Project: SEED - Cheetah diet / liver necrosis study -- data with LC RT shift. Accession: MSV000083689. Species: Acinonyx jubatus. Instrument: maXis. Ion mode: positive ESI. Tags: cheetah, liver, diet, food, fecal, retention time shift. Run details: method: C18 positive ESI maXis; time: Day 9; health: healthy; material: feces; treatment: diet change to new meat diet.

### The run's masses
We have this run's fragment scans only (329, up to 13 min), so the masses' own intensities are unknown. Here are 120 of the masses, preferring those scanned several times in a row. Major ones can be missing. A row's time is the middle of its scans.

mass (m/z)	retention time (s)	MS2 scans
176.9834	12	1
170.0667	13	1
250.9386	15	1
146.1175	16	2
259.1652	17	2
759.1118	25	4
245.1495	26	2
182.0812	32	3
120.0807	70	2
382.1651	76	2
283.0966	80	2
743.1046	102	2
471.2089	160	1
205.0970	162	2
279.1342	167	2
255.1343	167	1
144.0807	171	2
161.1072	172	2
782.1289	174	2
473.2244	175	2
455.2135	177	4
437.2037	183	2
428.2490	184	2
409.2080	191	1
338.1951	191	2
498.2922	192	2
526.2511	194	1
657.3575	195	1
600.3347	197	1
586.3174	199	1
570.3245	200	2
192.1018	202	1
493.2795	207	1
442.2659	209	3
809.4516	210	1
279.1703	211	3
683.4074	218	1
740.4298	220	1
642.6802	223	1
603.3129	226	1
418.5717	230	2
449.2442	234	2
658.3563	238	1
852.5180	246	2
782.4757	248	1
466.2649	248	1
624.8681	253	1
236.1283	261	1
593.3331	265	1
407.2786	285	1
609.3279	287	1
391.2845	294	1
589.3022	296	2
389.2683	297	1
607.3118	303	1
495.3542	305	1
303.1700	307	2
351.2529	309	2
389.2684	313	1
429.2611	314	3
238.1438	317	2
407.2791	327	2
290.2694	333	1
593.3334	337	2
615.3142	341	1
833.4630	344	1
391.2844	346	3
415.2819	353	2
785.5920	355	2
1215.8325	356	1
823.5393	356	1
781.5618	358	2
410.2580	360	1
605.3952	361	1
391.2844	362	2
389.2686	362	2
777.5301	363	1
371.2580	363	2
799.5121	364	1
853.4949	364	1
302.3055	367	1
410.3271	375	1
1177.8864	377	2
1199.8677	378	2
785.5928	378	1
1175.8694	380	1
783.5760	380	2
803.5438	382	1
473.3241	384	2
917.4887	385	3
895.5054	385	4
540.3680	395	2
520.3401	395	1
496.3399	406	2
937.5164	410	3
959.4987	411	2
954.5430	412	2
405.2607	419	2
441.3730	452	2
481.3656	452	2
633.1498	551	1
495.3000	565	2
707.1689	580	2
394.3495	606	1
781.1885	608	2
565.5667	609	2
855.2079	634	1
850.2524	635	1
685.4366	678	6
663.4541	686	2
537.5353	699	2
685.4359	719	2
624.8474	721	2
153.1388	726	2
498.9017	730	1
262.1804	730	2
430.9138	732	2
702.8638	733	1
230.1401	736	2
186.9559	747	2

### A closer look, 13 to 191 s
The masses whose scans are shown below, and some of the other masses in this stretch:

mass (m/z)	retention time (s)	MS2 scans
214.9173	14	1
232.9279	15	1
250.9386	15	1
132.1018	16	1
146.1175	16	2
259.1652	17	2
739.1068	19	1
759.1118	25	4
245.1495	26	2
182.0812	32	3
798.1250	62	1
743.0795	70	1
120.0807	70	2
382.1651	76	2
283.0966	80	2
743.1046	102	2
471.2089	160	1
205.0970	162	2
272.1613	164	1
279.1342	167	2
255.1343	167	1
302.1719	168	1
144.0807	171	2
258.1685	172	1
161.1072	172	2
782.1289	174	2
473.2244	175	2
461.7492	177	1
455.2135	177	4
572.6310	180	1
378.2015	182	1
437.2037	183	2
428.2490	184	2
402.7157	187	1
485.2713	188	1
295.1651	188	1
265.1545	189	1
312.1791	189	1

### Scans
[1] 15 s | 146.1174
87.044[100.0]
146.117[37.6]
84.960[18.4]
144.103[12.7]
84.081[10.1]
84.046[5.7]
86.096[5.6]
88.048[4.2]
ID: Composition C7H16NO2+; not identified further. A better scan would help confirm this.
Peaks:
- 84.081 C5H10N+
- 86.096 C5H12N+
- 87.044 C4H7O2+
- 146.117 C7H16NO2+ (precursor)

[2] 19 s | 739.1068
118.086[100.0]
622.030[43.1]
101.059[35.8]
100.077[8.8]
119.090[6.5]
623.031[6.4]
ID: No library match. No confident formula. Small ions: 118.086 C5H12NO2+, 101.059 C5H9O2+.

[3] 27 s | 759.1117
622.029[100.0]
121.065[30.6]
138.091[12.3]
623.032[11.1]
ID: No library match. No confident formula. Small ions: 138.091 C8H12NO+, 121.065 C8H9O+.

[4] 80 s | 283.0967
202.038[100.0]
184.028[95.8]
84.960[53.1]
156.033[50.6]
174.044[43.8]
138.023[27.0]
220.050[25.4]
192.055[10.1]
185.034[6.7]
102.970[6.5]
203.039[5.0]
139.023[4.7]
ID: Probably not a sample metabolite as such: calcium adduct ion, CaC11H19N2O4+.

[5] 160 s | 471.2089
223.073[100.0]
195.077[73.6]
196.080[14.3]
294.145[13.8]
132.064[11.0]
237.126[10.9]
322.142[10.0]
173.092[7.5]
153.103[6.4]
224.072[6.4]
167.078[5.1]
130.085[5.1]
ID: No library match. No confident formula. Small ions: 173.092 C7H13N2O3+, 153.103 C8H13N2O+.

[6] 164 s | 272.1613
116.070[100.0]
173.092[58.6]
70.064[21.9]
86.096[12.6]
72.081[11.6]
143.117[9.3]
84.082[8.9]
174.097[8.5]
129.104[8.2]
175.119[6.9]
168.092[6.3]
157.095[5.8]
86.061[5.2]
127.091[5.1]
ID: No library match. No confident formula. Small ions: 173.092 C7H13N2O3+, 86.096 C5H12N+, 72.081 C4H10N+.

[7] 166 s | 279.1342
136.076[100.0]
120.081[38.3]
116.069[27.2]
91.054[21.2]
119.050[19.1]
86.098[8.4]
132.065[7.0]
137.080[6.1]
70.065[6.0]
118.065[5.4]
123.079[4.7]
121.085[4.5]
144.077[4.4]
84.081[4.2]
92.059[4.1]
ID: [M+H]+ of C14H18N2O4; a weak lead is tyrosyl-proline, NC(Cc1ccc(O)cc1)C(=O)N1CCCC1C(=O)O or something close to it. Class: Carboxylic acids and derivatives.
Peaks:
- 70.065 C4H8N+
- 84.081 C5H10N+
- 91.054 C7H7+
- 118.065 C8H8N+
- 119.050 C8H7O+
- 120.081 C8H10N+
- 132.065 C5H10NO3+
- 136.076 C8H10NO+

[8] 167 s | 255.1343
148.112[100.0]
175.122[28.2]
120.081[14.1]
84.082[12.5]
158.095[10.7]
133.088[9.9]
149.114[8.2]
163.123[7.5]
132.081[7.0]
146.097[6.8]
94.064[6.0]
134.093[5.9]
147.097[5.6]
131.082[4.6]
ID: Ion C12H19N2O4+, likely [M+H]+ of C12H18N2O4; structure open.
Peaks:
- 120.081 C8H10N+
- 131.082 C5H11N2O2+
- 132.081 C9H10N+
- 146.097 C10H12N+
- 148.112 C10H14N+
- 163.123 C10H15N2+
- 175.122 C11H15N2+

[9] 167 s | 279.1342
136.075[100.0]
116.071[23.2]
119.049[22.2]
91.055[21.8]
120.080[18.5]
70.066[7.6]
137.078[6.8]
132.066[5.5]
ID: [M+H]+ of C14H18N2O4. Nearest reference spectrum tyrosyl-proline, NC(Cc1ccc(O)cc1)C(=O)N1CCCC1C(=O)O; the fit is partial, so an isomer is as likely.
Peaks:
- 70.066 C4H8N+
- 91.055 C7H7+
- 116.071 C5H10NO2+
- 119.049 C8H7O+
- 136.075 C8H10NO+

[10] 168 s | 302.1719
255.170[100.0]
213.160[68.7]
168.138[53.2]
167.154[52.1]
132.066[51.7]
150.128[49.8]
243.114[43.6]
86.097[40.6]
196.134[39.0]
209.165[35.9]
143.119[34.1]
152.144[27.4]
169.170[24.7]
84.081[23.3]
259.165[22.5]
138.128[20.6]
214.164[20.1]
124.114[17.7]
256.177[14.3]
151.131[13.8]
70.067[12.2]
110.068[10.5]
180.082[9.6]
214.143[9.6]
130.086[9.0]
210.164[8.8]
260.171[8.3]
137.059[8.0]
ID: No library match. No confident formula. Neutral losses: HNCO to 259.165. Small ions: 169.170 C10H21N2+, 168.138 C10H18NO+, 167.154 C10H19N2+, 150.128 C10H16N+, 138.128 C9H16N+, 132.066 C5H10NO3+, 130.086 C6H12NO2+, 86.097 C5H12N+, 84.081 C5H10N+. Possible markers: 86.097 (leucine or isoleucine immonium), 84.081 (lysine or pipecolate immonium).

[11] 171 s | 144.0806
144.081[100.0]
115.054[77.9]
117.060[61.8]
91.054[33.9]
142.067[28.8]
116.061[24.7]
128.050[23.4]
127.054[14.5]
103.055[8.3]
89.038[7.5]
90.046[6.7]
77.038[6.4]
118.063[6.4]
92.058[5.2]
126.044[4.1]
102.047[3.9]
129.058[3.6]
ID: Composition C10H10N+; not identified further. Class: Indoles and derivatives.
Peaks:
- 77.038 C6H5+
- 89.038 C7H5+
- 91.054 C7H7+
- 103.055 C8H7+
- 115.054 C9H7+
- 127.054 C10H7+
- 128.050 C9H6N+
- 144.081 C10H10N+ (precursor)

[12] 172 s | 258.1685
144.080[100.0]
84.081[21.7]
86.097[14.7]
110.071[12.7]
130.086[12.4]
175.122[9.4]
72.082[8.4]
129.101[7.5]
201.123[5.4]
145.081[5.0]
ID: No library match. No confident formula. Small ions: 110.071 C5H8N3+, 84.081 C5H10N+. Possible markers: 84.081 (lysine or pipecolate immonium).

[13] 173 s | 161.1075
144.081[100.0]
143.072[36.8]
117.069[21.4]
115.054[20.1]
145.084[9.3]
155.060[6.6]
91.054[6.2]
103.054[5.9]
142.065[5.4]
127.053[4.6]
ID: Likely Tryptamine, NCCc1c[nH]c2ccccc12 (C10H12N2, [M+H]+).
Possible structures for C10H12N2 [M+H]+ (probability):
- Tryptamine, NCCc1c[nH]c2ccccc12 (83%)
- none of these (17%)
Peaks:
- 91.054 C7H7+
- 103.054 C8H7+
- 115.054 C9H7+
- 143.072 C10H9N+•
- 144.081 C10H10N+

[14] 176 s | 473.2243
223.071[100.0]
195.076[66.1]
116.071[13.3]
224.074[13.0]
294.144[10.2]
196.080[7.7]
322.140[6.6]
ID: Best ion formula, uncertain: C20H33N4O9+. This ion alone may not settle the call.
Peaks:
- 116.071 C5H10NO2+
- 195.076 C9H11N2O3+
- 223.071 C10H11N2O4+
- 294.144 C14H20N3O4+
- 322.140 C15H20N3O5+

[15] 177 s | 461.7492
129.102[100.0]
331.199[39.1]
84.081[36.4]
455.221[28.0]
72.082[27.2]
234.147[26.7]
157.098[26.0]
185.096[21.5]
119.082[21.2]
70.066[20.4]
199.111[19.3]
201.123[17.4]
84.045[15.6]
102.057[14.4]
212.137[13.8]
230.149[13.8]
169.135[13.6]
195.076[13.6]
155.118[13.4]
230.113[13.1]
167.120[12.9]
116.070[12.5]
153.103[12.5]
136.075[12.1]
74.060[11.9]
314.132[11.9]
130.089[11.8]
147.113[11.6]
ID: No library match. No confident formula. Small ions: 155.118 C8H15N2O+, 153.103 C8H13N2O+, 147.113 C6H15N2O2+, 129.102 C6H13N2O+, 119.082 C4H11N2O2+, 116.070 C5H10NO2+, 84.081 C5H10N+, 84.045 C4H6NO+, 74.060 C3H8NO+. Possible markers: 84.081 (lysine or pipecolate immonium), 84.045 (glutamate or glutamine fragment).

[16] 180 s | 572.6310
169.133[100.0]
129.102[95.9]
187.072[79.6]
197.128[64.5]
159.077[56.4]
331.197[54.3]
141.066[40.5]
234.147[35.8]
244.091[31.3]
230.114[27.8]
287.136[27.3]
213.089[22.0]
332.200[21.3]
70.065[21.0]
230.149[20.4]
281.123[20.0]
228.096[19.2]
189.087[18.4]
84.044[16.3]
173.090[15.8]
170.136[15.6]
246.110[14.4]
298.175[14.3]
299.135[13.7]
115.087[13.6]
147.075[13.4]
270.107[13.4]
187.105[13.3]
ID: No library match. No confident formula. Small ions: 159.077 C6H11N2O3+, 141.066 C6H9N2O2+, 129.102 C6H13N2O+, 115.087 C5H11N2O+, 84.044 C4H6NO+, 70.065 C4H8N+. Possible markers: 84.044 (glutamate or glutamine fragment), 70.065 (proline immonium).

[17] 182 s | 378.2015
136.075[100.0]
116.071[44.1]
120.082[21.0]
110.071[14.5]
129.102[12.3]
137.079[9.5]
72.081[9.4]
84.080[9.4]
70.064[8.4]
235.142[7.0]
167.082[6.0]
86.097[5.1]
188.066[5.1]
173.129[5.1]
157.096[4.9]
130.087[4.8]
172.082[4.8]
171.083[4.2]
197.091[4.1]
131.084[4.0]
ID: [M+H]+ of C19H27N3O5; a weak lead is Tyr-Val-Pro, CC(C)C(NC(=O)C(N)Cc1ccc(O)cc1)C(=O)N1CCCC1C(=O)O or something close to it.
Peaks:
- 72.081 C4H10N+
- 84.080 C5H10N+
- 86.097 C5H12N+
- 110.071 C5H8N3+
- 116.071 C5H10NO2+
- 129.102 C6H13N2O+
- 130.087 C6H12NO2+
- 136.075 C8H10NO+
- 167.082 C8H11N2O2+
- 173.129 C8H17N2O2+
- 188.066 C6H10N3O4+

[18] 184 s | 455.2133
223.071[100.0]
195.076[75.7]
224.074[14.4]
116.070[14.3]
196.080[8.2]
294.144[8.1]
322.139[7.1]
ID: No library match. Candidate ion formulas, none certain: C20H31N4O8+ 0.21. Small ions: 116.070 C5H10NO2+.

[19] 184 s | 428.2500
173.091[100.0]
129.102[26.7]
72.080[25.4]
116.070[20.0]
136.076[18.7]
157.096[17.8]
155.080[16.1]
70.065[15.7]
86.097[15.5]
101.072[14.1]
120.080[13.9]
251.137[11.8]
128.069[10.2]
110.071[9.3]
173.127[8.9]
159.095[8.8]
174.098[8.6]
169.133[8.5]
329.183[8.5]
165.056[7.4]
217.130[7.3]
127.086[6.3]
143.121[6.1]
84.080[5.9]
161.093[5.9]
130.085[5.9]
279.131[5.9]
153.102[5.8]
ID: Ion C19H34N5O6+, likely [M+H]+ of C19H33N5O6; structure open. Class: Polypeptides.
Peaks:
- 70.065 C4H8N+
- 72.080 C4H10N+
- 84.080 C5H10N+
- 101.072 C4H9N2O+
- 110.071 C5H8N3+
- 116.070 C5H10NO2+
- 120.080 C8H10N+
- 127.086 C6H11N2O+
- 129.102 C6H13N2O+
- 136.076 C8H10NO+
- 153.102 C8H13N2O+
- 155.080 C5H9N5O+•
- 157.096 C7H13N2O2+
- 173.091 C7H13N2O3+
- 174.098 C5H12N5O2+
- 217.130 C8H17N4O3+
- 251.137 C11H17N5O2+•
- 279.131 C9H19N4O6+

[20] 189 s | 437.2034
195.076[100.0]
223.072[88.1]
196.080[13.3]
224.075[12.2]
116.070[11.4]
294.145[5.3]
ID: Best ion formula, uncertain: C20H29N4O7+.
Peaks:
- 116.070 C5H10NO2+
- 195.076 C9H11N2O3+
- 223.072 C10H11N2O4+
- 294.145 C14H20N3O4+

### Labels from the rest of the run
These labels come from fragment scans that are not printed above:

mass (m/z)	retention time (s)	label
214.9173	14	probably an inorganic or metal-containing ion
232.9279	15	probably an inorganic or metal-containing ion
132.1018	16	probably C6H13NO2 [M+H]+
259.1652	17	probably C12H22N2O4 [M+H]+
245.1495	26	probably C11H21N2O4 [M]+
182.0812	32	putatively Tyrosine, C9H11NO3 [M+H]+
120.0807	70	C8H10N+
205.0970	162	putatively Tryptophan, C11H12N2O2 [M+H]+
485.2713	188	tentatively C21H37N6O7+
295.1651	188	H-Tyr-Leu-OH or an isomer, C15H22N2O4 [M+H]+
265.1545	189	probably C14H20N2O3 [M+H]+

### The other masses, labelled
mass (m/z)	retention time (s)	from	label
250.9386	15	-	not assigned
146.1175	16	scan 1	probably C7H16NO2+
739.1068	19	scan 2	not assigned
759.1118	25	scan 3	not assigned
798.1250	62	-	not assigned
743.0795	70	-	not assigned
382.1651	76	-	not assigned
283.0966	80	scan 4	probably a calcium adduct ion
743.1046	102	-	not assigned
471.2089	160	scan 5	not assigned
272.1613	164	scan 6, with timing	probably [M+NH4]+ of the molecule that gives 255.1343 (C12H18N2O4)
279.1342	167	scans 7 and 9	tentatively tyrosyl-proline or an isomer, C14H18N2O4 [M+H]+
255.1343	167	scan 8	probably C12H18N2O4 [M+H]+
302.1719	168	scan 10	not assigned
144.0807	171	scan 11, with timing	probably [M+H-NH3]+ of the molecule that gives 161.1072 (likely Tryptamine)
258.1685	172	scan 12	not assigned
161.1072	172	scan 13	likely Tryptamine, C10H12N2 [M+H]+
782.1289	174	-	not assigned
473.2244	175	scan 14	tentatively C20H33N4O9+
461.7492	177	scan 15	not assigned
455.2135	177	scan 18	not assigned
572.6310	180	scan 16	not assigned
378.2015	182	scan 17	tentatively Tyr-Val-Pro or an isomer, C19H27N3O5 [M+H]+
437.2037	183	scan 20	tentatively C20H29N4O7+
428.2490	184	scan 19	probably C19H33N5O6 [M+H]+
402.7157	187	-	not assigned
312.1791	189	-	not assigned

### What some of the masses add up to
- At 167 s, 2 masses probably come from one molecule, C12H18N2O4: 255.1343 [M+H]+ and 272.1613 [M+NH4]+.
- At 172 s, 2 masses probably come from one molecule, likely Tryptamine (C10H12N2): 161.1072 [M+H]+ and 144.0807 [M+H-NH3]+.